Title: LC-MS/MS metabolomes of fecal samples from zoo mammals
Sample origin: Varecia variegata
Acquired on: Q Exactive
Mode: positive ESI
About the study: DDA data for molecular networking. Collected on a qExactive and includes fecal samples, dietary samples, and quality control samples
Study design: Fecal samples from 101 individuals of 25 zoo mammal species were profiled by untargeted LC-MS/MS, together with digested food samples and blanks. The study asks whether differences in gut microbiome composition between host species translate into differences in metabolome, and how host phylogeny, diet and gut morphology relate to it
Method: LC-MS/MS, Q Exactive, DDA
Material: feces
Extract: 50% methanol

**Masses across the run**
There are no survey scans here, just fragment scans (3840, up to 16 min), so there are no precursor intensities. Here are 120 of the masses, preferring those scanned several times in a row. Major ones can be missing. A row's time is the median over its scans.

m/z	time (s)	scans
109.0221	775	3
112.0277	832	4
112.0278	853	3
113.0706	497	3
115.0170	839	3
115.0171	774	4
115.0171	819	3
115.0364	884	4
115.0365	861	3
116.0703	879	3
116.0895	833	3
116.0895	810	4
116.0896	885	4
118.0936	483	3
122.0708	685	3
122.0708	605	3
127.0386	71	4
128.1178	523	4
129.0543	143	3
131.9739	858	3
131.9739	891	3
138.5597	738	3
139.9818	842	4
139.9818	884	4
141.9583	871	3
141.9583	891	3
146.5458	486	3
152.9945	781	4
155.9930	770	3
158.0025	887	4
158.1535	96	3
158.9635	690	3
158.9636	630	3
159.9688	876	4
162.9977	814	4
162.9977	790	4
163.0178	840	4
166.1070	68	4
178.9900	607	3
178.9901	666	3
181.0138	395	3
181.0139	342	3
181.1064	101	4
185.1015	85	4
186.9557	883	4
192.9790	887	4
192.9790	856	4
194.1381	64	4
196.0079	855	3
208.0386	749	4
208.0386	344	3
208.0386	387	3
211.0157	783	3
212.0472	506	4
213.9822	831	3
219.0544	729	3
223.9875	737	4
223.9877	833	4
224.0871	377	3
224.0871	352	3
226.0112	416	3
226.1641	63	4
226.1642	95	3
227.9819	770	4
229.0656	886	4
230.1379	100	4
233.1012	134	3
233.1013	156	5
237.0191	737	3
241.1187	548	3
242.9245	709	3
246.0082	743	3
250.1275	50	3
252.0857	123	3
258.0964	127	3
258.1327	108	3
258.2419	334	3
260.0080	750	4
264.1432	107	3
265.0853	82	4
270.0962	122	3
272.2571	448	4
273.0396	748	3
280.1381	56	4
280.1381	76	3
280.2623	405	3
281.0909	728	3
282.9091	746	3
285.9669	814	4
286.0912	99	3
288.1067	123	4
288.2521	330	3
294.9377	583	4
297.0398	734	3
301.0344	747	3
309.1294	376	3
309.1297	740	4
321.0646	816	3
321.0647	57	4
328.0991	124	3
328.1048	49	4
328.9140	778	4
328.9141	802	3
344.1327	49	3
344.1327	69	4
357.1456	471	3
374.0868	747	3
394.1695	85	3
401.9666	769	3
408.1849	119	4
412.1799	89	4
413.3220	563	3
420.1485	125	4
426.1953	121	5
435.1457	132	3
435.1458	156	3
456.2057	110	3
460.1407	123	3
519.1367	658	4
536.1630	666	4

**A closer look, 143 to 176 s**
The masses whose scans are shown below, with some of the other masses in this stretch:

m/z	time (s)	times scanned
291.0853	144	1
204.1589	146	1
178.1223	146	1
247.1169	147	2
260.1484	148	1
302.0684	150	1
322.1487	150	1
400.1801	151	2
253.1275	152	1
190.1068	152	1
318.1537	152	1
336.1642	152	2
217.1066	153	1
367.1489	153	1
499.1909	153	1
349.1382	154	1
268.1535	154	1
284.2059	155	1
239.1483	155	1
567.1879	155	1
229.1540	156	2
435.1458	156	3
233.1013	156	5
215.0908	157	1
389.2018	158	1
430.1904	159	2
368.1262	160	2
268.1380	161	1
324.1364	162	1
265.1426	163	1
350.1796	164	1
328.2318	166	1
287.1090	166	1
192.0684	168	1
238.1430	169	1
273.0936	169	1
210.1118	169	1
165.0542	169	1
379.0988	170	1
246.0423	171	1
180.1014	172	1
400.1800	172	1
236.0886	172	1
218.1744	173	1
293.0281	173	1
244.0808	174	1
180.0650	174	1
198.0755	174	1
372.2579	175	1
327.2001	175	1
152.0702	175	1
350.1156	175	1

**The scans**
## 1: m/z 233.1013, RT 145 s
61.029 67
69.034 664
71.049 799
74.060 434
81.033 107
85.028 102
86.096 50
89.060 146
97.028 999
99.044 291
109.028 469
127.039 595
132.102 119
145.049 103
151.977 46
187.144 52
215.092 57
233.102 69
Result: Ion formula C10H17O6+; adduct and structure open. Estimated probability 1.00.
Peak assignments: 61.029 C2H5O2+ (loss of C8H12O4); 69.034 C4H5O+ (loss of C6H12O5); 71.049 C4H7O+ (loss of C6H10O5); 81.033 C5H5O+ (loss of C5H12O5); 85.028 C4H5O2+ (loss of C6H12O4); 89.060 C4H9O2+ (loss of C6H8O4); 97.028 C5H5O2+ (loss of C5H12O4); 99.044 C5H7O2+ (loss of C5H10O4); 109.028 C6H5O2+; 127.039 C6H7O3+ (loss of C4H10O3); 145.049 C6H9O4+ (loss of C4H8O2); 215.092 C10H15O5+ (loss of H2O); 233.102 C10H17O6+ (precursor)

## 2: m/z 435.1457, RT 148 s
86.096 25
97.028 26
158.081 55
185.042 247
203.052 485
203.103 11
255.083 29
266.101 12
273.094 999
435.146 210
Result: C16H28NaO12+; most likely C16H28O12 as [M+Na]+. No structure assigned. Estimated probability 0.99.
Peak assignments: 185.042 C6H10NaO5+; 203.052 C6H12NaO6+; 273.094 C10H18NaO7+ (loss of C6H10O5); 435.146 C16H28NaO12+ (precursor)
Structure candidates for C16H28O12 [M+Na]+, most likely first: CCCC(=O)OCC1OC(OC2(CO)OC(CO)C(O)C2O)C(O)C(O)C1O 5%; CC(C)C(=O)OCC1OC(OC2(CO)OC(CO)C(O)C2O)C(O)C(O)C1O 3%; CC(C)C(=O)OCC1(OC2OC(CO)C(O)C(O)C2O)OC(CO)C(O)C1O 3%; none of these 89%

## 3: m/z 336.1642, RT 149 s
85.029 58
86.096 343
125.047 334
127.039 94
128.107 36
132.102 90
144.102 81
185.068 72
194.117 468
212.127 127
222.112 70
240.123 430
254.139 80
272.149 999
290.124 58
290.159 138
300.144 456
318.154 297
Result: C14H26NO8+; most likely C14H25NO8 as [M+H]+. No structure assigned. Estimated probability 0.99. Class: Carboxylic acids and derivatives.
Peak assignments: 85.029 C4H5O2+; 86.096 C5H12N+; 125.047 C6H7NO2+•; 127.039 C6H7O3+; 132.102 C6H14NO2+; 144.102 C7H14NO2+ (loss of C7H12O6); 194.117 C11H16NO2+; 212.127 C11H18NO3+ (loss of C3H8O5); 222.112 C12H16NO3+; 240.123 C12H18NO4+; 254.139 C13H20NO4+; 272.149 C13H22NO5+ (loss of CH2O2 + H2O); 290.124 C12H20NO7+ (loss of C2H6O); 290.159 C13H24NO6+ (loss of CH2O2); 300.144 C14H22NO6+ (loss of 2 H2O); 318.154 C14H24NO7+ (loss of H2O)

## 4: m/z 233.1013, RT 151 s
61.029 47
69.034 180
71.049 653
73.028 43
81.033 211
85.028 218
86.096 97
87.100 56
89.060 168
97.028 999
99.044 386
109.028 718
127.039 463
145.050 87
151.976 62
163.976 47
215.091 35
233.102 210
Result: Ion formula C10H17O6+; adduct and structure open. Estimated probability 1.00.
Peak assignments: 61.029 C2H5O2+ (loss of C8H12O4); 69.034 C4H5O+ (loss of C6H12O5); 71.049 C4H7O+ (loss of C6H10O5); 73.028 C3H5O2+ (loss of C7H12O4); 81.033 C5H5O+ (loss of C5H12O5); 85.028 C4H5O2+ (loss of C6H12O4); 89.060 C4H9O2+ (loss of C6H8O4); 97.028 C5H5O2+ (loss of C5H12O4); 99.044 C5H7O2+ (loss of C5H10O4); 109.028 C6H5O2+; 127.039 C6H7O3+ (loss of C4H10O3); 145.050 C6H9O4+ (loss of C4H8O2); 233.102 C10H17O6+ (precursor)

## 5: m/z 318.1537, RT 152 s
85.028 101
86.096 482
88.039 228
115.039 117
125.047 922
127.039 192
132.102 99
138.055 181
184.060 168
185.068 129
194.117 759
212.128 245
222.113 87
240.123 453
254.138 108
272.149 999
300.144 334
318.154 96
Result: Appears at about the same time as scan 3, and together they fit one molecule, C14H25NO8, as [M+H]+ there and [M+H-H2O]+ here. So this ion is probably C14H24NO7+.
Peak assignments: 85.028 C4H5O2+; 86.096 C5H12N+; 88.039 C3H6NO2+; 115.039 C5H7O3+; 125.047 C6H7NO2+•; 127.039 C6H7O3+ (loss of C8H17NO4); 132.102 C6H14NO2+ (loss of C8H10O5); 138.055 C7H8NO2+ (loss of C7H16O5); 184.060 C8H10NO4+ (loss of C6H14O3); 185.068 C8H11NO4+•; 194.117 C11H16NO2+ (loss of C3H8O5); 212.128 C11H18NO3+ (loss of C3H6O4); 222.113 C12H16NO3+; 240.123 C12H18NO4+ (loss of C2H6O3); 254.138 C13H20NO4+ (loss of CH2O2 + H2O); 272.149 C13H22NO5+ (loss of CH2O2); 300.144 C14H22NO6+ (loss of H2O); 318.154 C14H24NO7+ (precursor)

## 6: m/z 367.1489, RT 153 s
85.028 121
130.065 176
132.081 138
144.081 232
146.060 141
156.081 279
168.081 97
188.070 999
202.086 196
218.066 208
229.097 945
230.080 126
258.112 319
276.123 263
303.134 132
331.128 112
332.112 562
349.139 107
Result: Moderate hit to 1-beta-D-Glucopyranosyl-L-tryptophan, NC(Cc1cn(C2OC(CO)C(O)C(O)C2O)c2ccccc12)C(=O)O; C17H22N2O7 as [M+H]+. The formula is firmer than the structure. Class: Nucleoside and nucleotide analogues.
Peak assignments: 85.028 C4H5O2+; 130.065 C9H8N+; 132.081 C9H10N+; 144.081 C10H10N+; 146.060 C9H8NO+; 156.081 C11H10N+; 168.081 C12H10N+ (loss of C5H13NO7); 188.070 C11H10NO2+ (loss of C6H13NO5); 202.086 C12H12NO2+ (loss of C5H11NO5); 218.066 C8H12NO6+ (loss of C9H11NO); 229.097 C13H13N2O2+ (loss of C4H10O5); 230.080 C13H12NO3+ (loss of C4H11NO4); 258.112 C15H16NO3+ (loss of C2H7NO4); 276.123 C15H18NO4+ (loss of C2H5NO3); 303.134 C16H19N2O4+ (loss of CH2O2 + H2O); 332.112 C17H18NO6+ (loss of H2O + NH3)

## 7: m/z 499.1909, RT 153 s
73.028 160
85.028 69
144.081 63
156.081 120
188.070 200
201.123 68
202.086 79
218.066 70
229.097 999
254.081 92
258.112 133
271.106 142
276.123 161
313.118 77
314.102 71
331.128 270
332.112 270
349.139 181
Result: Low-mass fragments fit 156.081 C11H10N+, 144.081 C10H10N+, 85.028 C4H5O2+, 73.028 C3H5O2+.

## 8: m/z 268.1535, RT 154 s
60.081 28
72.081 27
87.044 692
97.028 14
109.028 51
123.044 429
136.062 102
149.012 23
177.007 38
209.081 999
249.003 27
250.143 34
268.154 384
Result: Ion formula C14H22NO4+; adduct and structure open. Estimated probability 0.97.
Peak assignments: 87.044 C4H7O2+ (loss of C10H15NO2); 109.028 C6H5O2+ (loss of C8H17NO2); 123.044 C7H7O2+ (loss of C7H15NO2); 209.081 C11H13O4+ (loss of C3H9N); 268.154 C14H22NO4+ (precursor)

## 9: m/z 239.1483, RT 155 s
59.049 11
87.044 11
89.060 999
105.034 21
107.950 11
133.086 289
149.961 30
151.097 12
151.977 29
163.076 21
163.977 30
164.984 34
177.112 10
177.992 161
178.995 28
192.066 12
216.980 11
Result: Ion formula C10H23O6+; adduct and structure open. Estimated probability 1.00. Class: Organooxygen compounds. Possibly formed in the source.
Peak assignments: 89.060 C4H9O2+ (loss of C6H14O4); 133.086 C6H13O3+ (loss of C4H10O3)

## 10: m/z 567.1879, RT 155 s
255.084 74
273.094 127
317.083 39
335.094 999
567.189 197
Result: Ion formula probably C21H36NaO16+. Estimated probability 0.88.
Peak assignments: 255.084 C10H16NaO6+; 273.094 C10H18NaO7+; 335.094 C11H20NaO10+; 567.189 C21H36NaO16+ (precursor)

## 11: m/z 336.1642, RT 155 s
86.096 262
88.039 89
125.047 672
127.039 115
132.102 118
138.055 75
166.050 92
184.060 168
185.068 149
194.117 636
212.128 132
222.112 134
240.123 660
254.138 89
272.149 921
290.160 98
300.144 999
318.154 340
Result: C14H26NO8+; most likely C14H25NO8 as [M+H]+. No structure assigned. Estimated probability 1.00. Class: Carboxylic acids and derivatives.
Peak assignments: 86.096 C5H12N+; 88.039 C3H6NO2+; 125.047 C6H7NO2+•; 127.039 C6H7O3+; 132.102 C6H14NO2+; 138.055 C7H8NO2+; 166.050 C8H8NO3+; 184.060 C8H10NO4+; 185.068 C8H11NO4+•; 194.117 C11H16NO2+; 212.128 C11H18NO3+ (loss of C3H8O5); 222.112 C12H16NO3+; 240.123 C12H18NO4+; 254.138 C13H20NO4+; 272.149 C13H22NO5+ (loss of CH2O2 + H2O); 290.160 C13H24NO6+ (loss of CH2O2); 300.144 C14H22NO6+ (loss of 2 H2O); 318.154 C14H24NO7+ (loss of H2O)

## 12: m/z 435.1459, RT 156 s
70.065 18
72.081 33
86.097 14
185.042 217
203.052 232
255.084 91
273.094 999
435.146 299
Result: C16H28NaO12+; most likely C16H28O12 as [M+Na]+. No structure assigned. Estimated probability 0.99.
Peak assignments: 185.042 C6H10NaO5+; 203.052 C6H12NaO6+; 255.084 C10H16NaO6+ (loss of C6H12O6); 273.094 C10H18NaO7+ (loss of C6H10O5); 435.146 C16H28NaO12+ (precursor)
Structure candidates for C16H28O12 [M+Na]+, most likely first: CCCC(=O)OCC1OC(OC2(CO)OC(CO)C(O)C2O)C(O)C(O)C1O 5%; CC(C)C(=O)OCC1OC(OC2(CO)OC(CO)C(O)C2O)C(O)C(O)C1O 3%; CC(C)C(=O)OCC1(OC2OC(CO)C(O)C(O)C2O)OC(CO)C(O)C1O 3%; none of these 89%

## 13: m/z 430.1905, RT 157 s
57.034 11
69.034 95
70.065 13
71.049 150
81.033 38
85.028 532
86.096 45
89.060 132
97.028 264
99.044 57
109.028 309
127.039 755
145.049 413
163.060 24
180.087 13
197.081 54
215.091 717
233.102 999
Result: Appears at about the same time as scan 2, and the two masses fit one molecule, C16H28O12, as [M+Na]+ there and [M+NH4]+ here. So this ion is probably C16H32NO12+.
Peak assignments: 69.034 C4H5O+; 71.049 C4H7O+; 85.028 C4H5O2+; 89.060 C4H9O2+; 97.028 C5H5O2+; 99.044 C5H7O2+; 109.028 C6H5O2+; 127.039 C6H7O3+; 145.049 C6H9O4+; 197.081 C10H13O4+; 215.091 C10H15O5+; 233.102 C10H17O6+ (loss of C6H15NO6)
Structure candidates for C16H28O12 [M+NH4]+, most likely first: CC(C)C(=O)OCC1OC(OC2OC(CO)C(O)C(O)C2O)C(O)C(O)C1O 12%; CC(C)C(=O)OC1C(OC2OC(CO)C(O)C(O)C2O)OC(CO)C(O)C1O 10%; CC(C)C(=O)OCC1(OC2OC(CO)C(O)C(O)C2O)OC(CO)C(O)C1O 8%; CC(C)C(=O)OC1C(CO)OC(OC2(CO)OC(CO)C(O)C2O)C(O)C1O 8%; CCCC(=O)OCC1OC(OC2(CO)OC(CO)C(O)C2O)C(O)C(O)C1O 8%; none of these 54%

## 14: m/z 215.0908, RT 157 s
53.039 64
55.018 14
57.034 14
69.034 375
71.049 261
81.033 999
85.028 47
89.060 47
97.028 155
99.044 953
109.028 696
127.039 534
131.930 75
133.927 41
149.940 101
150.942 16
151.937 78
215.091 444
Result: Ion formula C10H15O5+; adduct and structure open. Estimated probability 0.99.
Peak assignments: 53.039 C4H5+ (loss of C6H10O5); 69.034 C4H5O+ (loss of C6H10O4); 71.049 C4H7O+ (loss of C6H8O4); 81.033 C5H5O+ (loss of C5H10O4); 85.028 C4H5O2+ (loss of C6H10O3); 89.060 C4H9O2+ (loss of C6H6O3); 97.028 C5H5O2+ (loss of C5H10O3); 99.044 C5H7O2+ (loss of C5H8O3); 109.028 C6H5O2+ (loss of C4H10O3); 127.039 C6H7O3+ (loss of C4H8O2); 215.091 C10H15O5+ (precursor)

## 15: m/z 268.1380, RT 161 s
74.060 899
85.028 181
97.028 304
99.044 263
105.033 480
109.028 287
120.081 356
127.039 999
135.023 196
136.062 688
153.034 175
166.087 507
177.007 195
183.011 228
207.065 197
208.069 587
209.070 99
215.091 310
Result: Ion formula probably C10H22NO7+. Estimated probability 0.90.
Peak assignments: 74.060 C3H8NO+ (loss of C7H14O6); 85.028 C4H5O2+; 97.028 C5H5O2+; 99.044 C5H7O2+; 105.033 C7H5O+; 109.028 C6H5O2+; 120.081 C8H10N+; 127.039 C6H7O3+; 166.087 C9H12NO2+; 215.091 C10H15O5+ (loss of 2 H2O + NH3)

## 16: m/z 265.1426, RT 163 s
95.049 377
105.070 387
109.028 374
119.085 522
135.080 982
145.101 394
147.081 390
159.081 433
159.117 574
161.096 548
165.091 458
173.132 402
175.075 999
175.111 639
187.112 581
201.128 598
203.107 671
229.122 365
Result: Formula only (level 4): ion C15H21O4+; adduct uncertain.
Peak assignments: 95.049 C6H7O+ (loss of C9H14O3); 105.070 C8H9+ (loss of C7H12O4); 109.028 C6H5O2+ (loss of C9H16O2); 119.085 C9H11+ (loss of C6H10O4); 135.080 C9H11O+ (loss of C6H10O3); 145.101 C11H13+ (loss of C4H8O4); 147.081 C10H11O+ (loss of C5H10O3); 159.081 C11H11O+ (loss of C4H10O3); 159.117 C12H15+ (loss of C3H6O4); 161.096 C11H13O+ (loss of C4H8O3); 165.091 C10H13O2+ (loss of C5H8O2); 173.132 C13H17+ (loss of C2H4O4); 175.075 C11H11O2+ (loss of C4H10O2); 175.111 C12H15O+ (loss of C3H6O3); 187.112 C13H15O+ (loss of C2H6O3); 201.128 C14H17O+ (loss of CH2O2 + H2O); 203.107 C13H15O2+ (loss of C2H6O2); 229.122 C15H17O2+ (loss of 2 H2O)

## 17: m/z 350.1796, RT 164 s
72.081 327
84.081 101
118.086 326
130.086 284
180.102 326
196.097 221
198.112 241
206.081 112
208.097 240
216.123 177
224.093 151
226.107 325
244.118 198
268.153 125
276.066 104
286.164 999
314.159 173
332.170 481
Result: C15H28NO8+; most likely C15H27NO8 as [M+H]+. No structure assigned. Estimated probability 0.99. Class: Carboxylic acids and derivatives.
Peak assignments: 72.081 C4H10N+; 84.081 C5H10N+; 118.086 C5H12NO2+; 130.086 C6H12NO2+; 180.102 C10H14NO2+; 198.112 C10H16NO3+ (loss of C5H12O5); 216.123 C10H18NO4+ (loss of C5H10O4); 244.118 C11H18NO5+ (loss of C4H10O3); 268.153 C14H22NO4+; 286.164 C14H24NO5+ (loss of CH2O2 + H2O); 314.159 C15H24NO6+ (loss of 2 H2O); 332.170 C15H26NO7+ (loss of H2O)

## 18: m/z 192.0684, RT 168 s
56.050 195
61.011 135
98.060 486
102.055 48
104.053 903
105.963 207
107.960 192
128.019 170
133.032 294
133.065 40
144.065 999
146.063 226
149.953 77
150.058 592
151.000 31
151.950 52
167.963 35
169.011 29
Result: Level 2: N-acetyl-dl-methionine | C7H13NO3S | [M+H]+ | CSCCC(NC(C)=O)C(=O)O Alternative with the same formula: CCCC(=O)NC(CS)C(=O)O.
Peak assignments: 56.050 C3H6N+ (loss of C4H8O3S); 61.011 C2H5S+ (loss of C5H9NO3); 98.060 C5H8NO+ (loss of C2H6O2S); 102.055 C4H8NO2+ (loss of C3H6OS); 104.053 C4H10NS+ (loss of C3H4O3); 133.032 C5H9O2S+ (loss of C2H5NO); 144.065 C6H10NO3+ (loss of CH4S); 146.063 C6H12NOS+ (loss of CH2O2); 150.058 C5H12NO2S+ (loss of C2H2O)

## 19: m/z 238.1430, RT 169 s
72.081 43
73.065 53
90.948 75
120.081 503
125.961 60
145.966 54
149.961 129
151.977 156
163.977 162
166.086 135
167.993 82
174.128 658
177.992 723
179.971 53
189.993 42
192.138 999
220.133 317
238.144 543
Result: C13H20NO3+; most likely C13H19NO3 as [M+H]+. No structure assigned. Estimated probability 1.00. Class: Carboxylic acids and derivatives.
Peak assignments: 72.081 C4H10N+ (loss of C9H10O3); 73.065 C4H9O+ (loss of C9H11NO2); 120.081 C8H10N+ (loss of C5H10O3); 166.086 C9H12NO2+ (loss of C4H8O); 174.128 C12H16N+ (loss of CH2O2 + H2O); 192.138 C12H18NO+ (loss of CH2O2); 220.133 C13H18NO2+ (loss of H2O); 238.144 C13H20NO3+ (precursor)
Structure candidates for C13H19NO3 [M+H]+, most likely first: CC(O)C(C)NC(Cc1ccccc1)C(=O)O (in silico) 21%; none of these 79%

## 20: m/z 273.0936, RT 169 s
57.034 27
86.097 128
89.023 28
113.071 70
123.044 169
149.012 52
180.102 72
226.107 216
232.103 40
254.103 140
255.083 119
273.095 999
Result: Neutral losses: H2O to 255.083. Low-mass fragments fit 123.044 C7H7O2+, 89.023 C3H5O3+, 57.034 C3H5O+.

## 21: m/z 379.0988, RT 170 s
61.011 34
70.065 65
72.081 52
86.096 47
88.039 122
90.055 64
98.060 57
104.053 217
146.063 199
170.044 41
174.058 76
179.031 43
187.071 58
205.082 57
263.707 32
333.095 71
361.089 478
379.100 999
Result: Neutral losses: H2O to 361.089, CH2O2 to 333.095. Low-mass fragments fit 98.060 C5H8NO+, 90.055 C3H8NO2+, 88.039 C3H6NO2+, 86.096 C5H12N+, 72.081 C4H10N+, 70.065 C4H8N+.

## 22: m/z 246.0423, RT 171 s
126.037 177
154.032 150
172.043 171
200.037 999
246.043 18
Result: C9H12NO5S+; most likely C9H11NO5S as [M+H]+. No structure assigned. Estimated probability 0.99.
Peak assignments: 126.037 C6H8NS+ (loss of C3H4O5); 154.032 C7H8NOS+ (loss of C2H4O4); 172.043 C7H10NO2S+ (loss of C2H2O3); 200.037 C8H10NO3S+ (loss of CH2O2); 246.043 C9H12NO5S+ (precursor)

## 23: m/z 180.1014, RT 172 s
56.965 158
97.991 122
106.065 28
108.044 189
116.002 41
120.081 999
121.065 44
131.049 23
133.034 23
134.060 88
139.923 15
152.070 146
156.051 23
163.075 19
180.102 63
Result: C10H14NO2+; most likely C10H13NO2 as [M+H]+. No structure assigned. Estimated probability 0.94.
Peak assignments: 108.044 C6H6NO+ (loss of C4H8O); 120.081 C8H10N+ (loss of C2H4O2); 121.065 C8H9O+ (loss of C2H5NO); 134.060 C8H8NO+ (loss of C2H6O); 152.070 C8H10NO2+ (loss of C2H4); 180.102 C10H14NO2+ (precursor)
Structure candidates for C10H13NO2 [M+H]+, most likely first: N-[4-(2-hydroxyethyl)phenyl]acetamide, CC(=O)Nc1ccc(CCO)cc1 6%; Methyl l-phenylalaninate, COC(=O)C(N)Cc1ccccc1 4%; none of these 90%

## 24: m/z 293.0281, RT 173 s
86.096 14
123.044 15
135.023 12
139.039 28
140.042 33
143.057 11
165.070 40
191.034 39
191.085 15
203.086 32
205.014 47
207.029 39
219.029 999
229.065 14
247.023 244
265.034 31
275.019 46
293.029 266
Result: C13H9O8+; most likely C13H8O8 as [M+H]+. No structure assigned. Estimated probability 0.81.
Peak assignments: 219.029 C11H7O5+ (loss of C2H2O3); 247.023 C12H7O6+ (loss of CH2O2); 275.019 C13H7O7+ (loss of H2O); 293.029 C13H9O8+ (precursor)
Structure candidates for C13H8O8 [M+H]+, most likely first: Brevifolincarboxylic acid, O=C1CC(C(=O)O)c2c1oc(=O)c1cc(O)c(O)c(O)c21 14%; O=C(O)C1Cc2c(oc(=O)c3cc(O)c(O)c(O)c23)C1=O 12%; O=C(O)Cc1c2c3c(cc(O)c(O)c3oc1=O)C(=O)OC2 9%; none of these 65%

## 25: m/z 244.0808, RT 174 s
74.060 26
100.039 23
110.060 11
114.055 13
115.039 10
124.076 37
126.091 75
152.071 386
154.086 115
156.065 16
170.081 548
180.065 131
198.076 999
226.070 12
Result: C10H14NO6+; most likely C10H13NO6 as [M+H]+. No structure assigned. Estimated probability 0.88. Class: Carboxylic acids and derivatives.
Peak assignments: 126.091 C7H12NO+ (loss of C3H2O5); 152.071 C8H10NO2+ (loss of C2H4O4); 154.086 C8H12NO2+ (loss of C2H2O4); 170.081 C8H12NO3+ (loss of C2H2O3); 180.065 C9H10NO3+ (loss of CH2O2 + H2O); 198.076 C9H12NO4+ (loss of CH2O2)

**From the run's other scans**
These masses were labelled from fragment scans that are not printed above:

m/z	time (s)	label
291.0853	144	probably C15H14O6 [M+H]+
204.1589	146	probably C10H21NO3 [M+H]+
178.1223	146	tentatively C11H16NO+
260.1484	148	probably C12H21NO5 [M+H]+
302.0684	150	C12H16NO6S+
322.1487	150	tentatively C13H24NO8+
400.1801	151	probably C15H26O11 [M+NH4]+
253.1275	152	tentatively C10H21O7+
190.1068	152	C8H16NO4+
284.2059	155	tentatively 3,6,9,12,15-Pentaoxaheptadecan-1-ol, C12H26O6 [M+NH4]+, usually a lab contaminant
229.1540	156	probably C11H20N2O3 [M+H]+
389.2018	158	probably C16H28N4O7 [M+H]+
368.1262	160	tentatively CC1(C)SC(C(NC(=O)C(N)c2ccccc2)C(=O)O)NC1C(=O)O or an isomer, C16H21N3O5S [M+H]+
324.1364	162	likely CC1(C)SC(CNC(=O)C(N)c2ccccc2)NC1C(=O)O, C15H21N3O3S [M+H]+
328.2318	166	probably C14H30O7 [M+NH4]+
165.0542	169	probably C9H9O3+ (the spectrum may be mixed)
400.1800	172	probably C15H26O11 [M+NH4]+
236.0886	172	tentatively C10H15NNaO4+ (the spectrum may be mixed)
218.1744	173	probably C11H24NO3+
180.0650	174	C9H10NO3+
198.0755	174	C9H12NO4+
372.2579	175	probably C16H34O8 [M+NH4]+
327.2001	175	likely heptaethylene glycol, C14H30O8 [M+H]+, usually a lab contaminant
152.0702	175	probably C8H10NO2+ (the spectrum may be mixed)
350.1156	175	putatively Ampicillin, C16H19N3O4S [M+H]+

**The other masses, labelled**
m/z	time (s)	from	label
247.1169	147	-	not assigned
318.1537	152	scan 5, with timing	probably [M+H-H2O]+ of the molecule that gives 336.1642 (C14H25NO8)
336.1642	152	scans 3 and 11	probably C14H25NO8 [M+H]+
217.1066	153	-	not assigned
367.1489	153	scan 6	tentatively 1-beta-D-Glucopyranosyl-L-tryptophan or an isomer, C17H22N2O7 [M+H]+
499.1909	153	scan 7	not assigned
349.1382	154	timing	probably [M+H-H2O]+ of the molecule that gives 367.1489 (tentatively 1-beta-D-Glucopyranosyl-L-tryptophan or an isomer)
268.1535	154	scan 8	C14H22NO4+
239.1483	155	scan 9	C10H23O6+
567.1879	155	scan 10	tentatively C21H36NaO16+
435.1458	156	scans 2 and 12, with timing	probably [M+Na]+ of the molecule that gives 430.1904 (C16H28O12)
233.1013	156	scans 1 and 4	C10H17O6+
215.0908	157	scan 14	C10H15O5+
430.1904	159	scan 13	probably C16H28O12 [M+NH4]+
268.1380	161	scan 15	tentatively C10H22NO7+
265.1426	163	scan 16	C15H21O4+
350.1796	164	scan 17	probably C15H27NO8 [M+H]+
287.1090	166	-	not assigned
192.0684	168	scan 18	putatively N-acetyl-dl-methionine or an isomer, C7H13NO3S [M+H]+
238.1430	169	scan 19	probably C13H19NO3 [M+H]+
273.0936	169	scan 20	not assigned
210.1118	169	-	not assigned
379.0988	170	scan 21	not assigned
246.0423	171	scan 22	probably C9H11NO5S [M+H]+
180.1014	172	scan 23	probably C10H13NO2 [M+H]+
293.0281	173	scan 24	probably C13H8O8 [M+H]+
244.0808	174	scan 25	probably C10H13NO6 [M+H]+

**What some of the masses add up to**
- At 152 s, 2 masses probably come from one molecule, C14H25NO8: 336.1642 [M+H]+ and 318.1537 [M+H-H2O]+.
- At 153 s, 2 masses probably come from one molecule, tentatively 1-beta-D-Glucopyranosyl-L-tryptophan or an isomer (C17H22N2O7): 367.1489 [M+H]+ and 349.1382 [M+H-H2O]+.
- At 159 s, 2 masses probably come from one molecule, C16H28O12: 430.1904 [M+NH4]+ and 435.1458 [M+Na]+.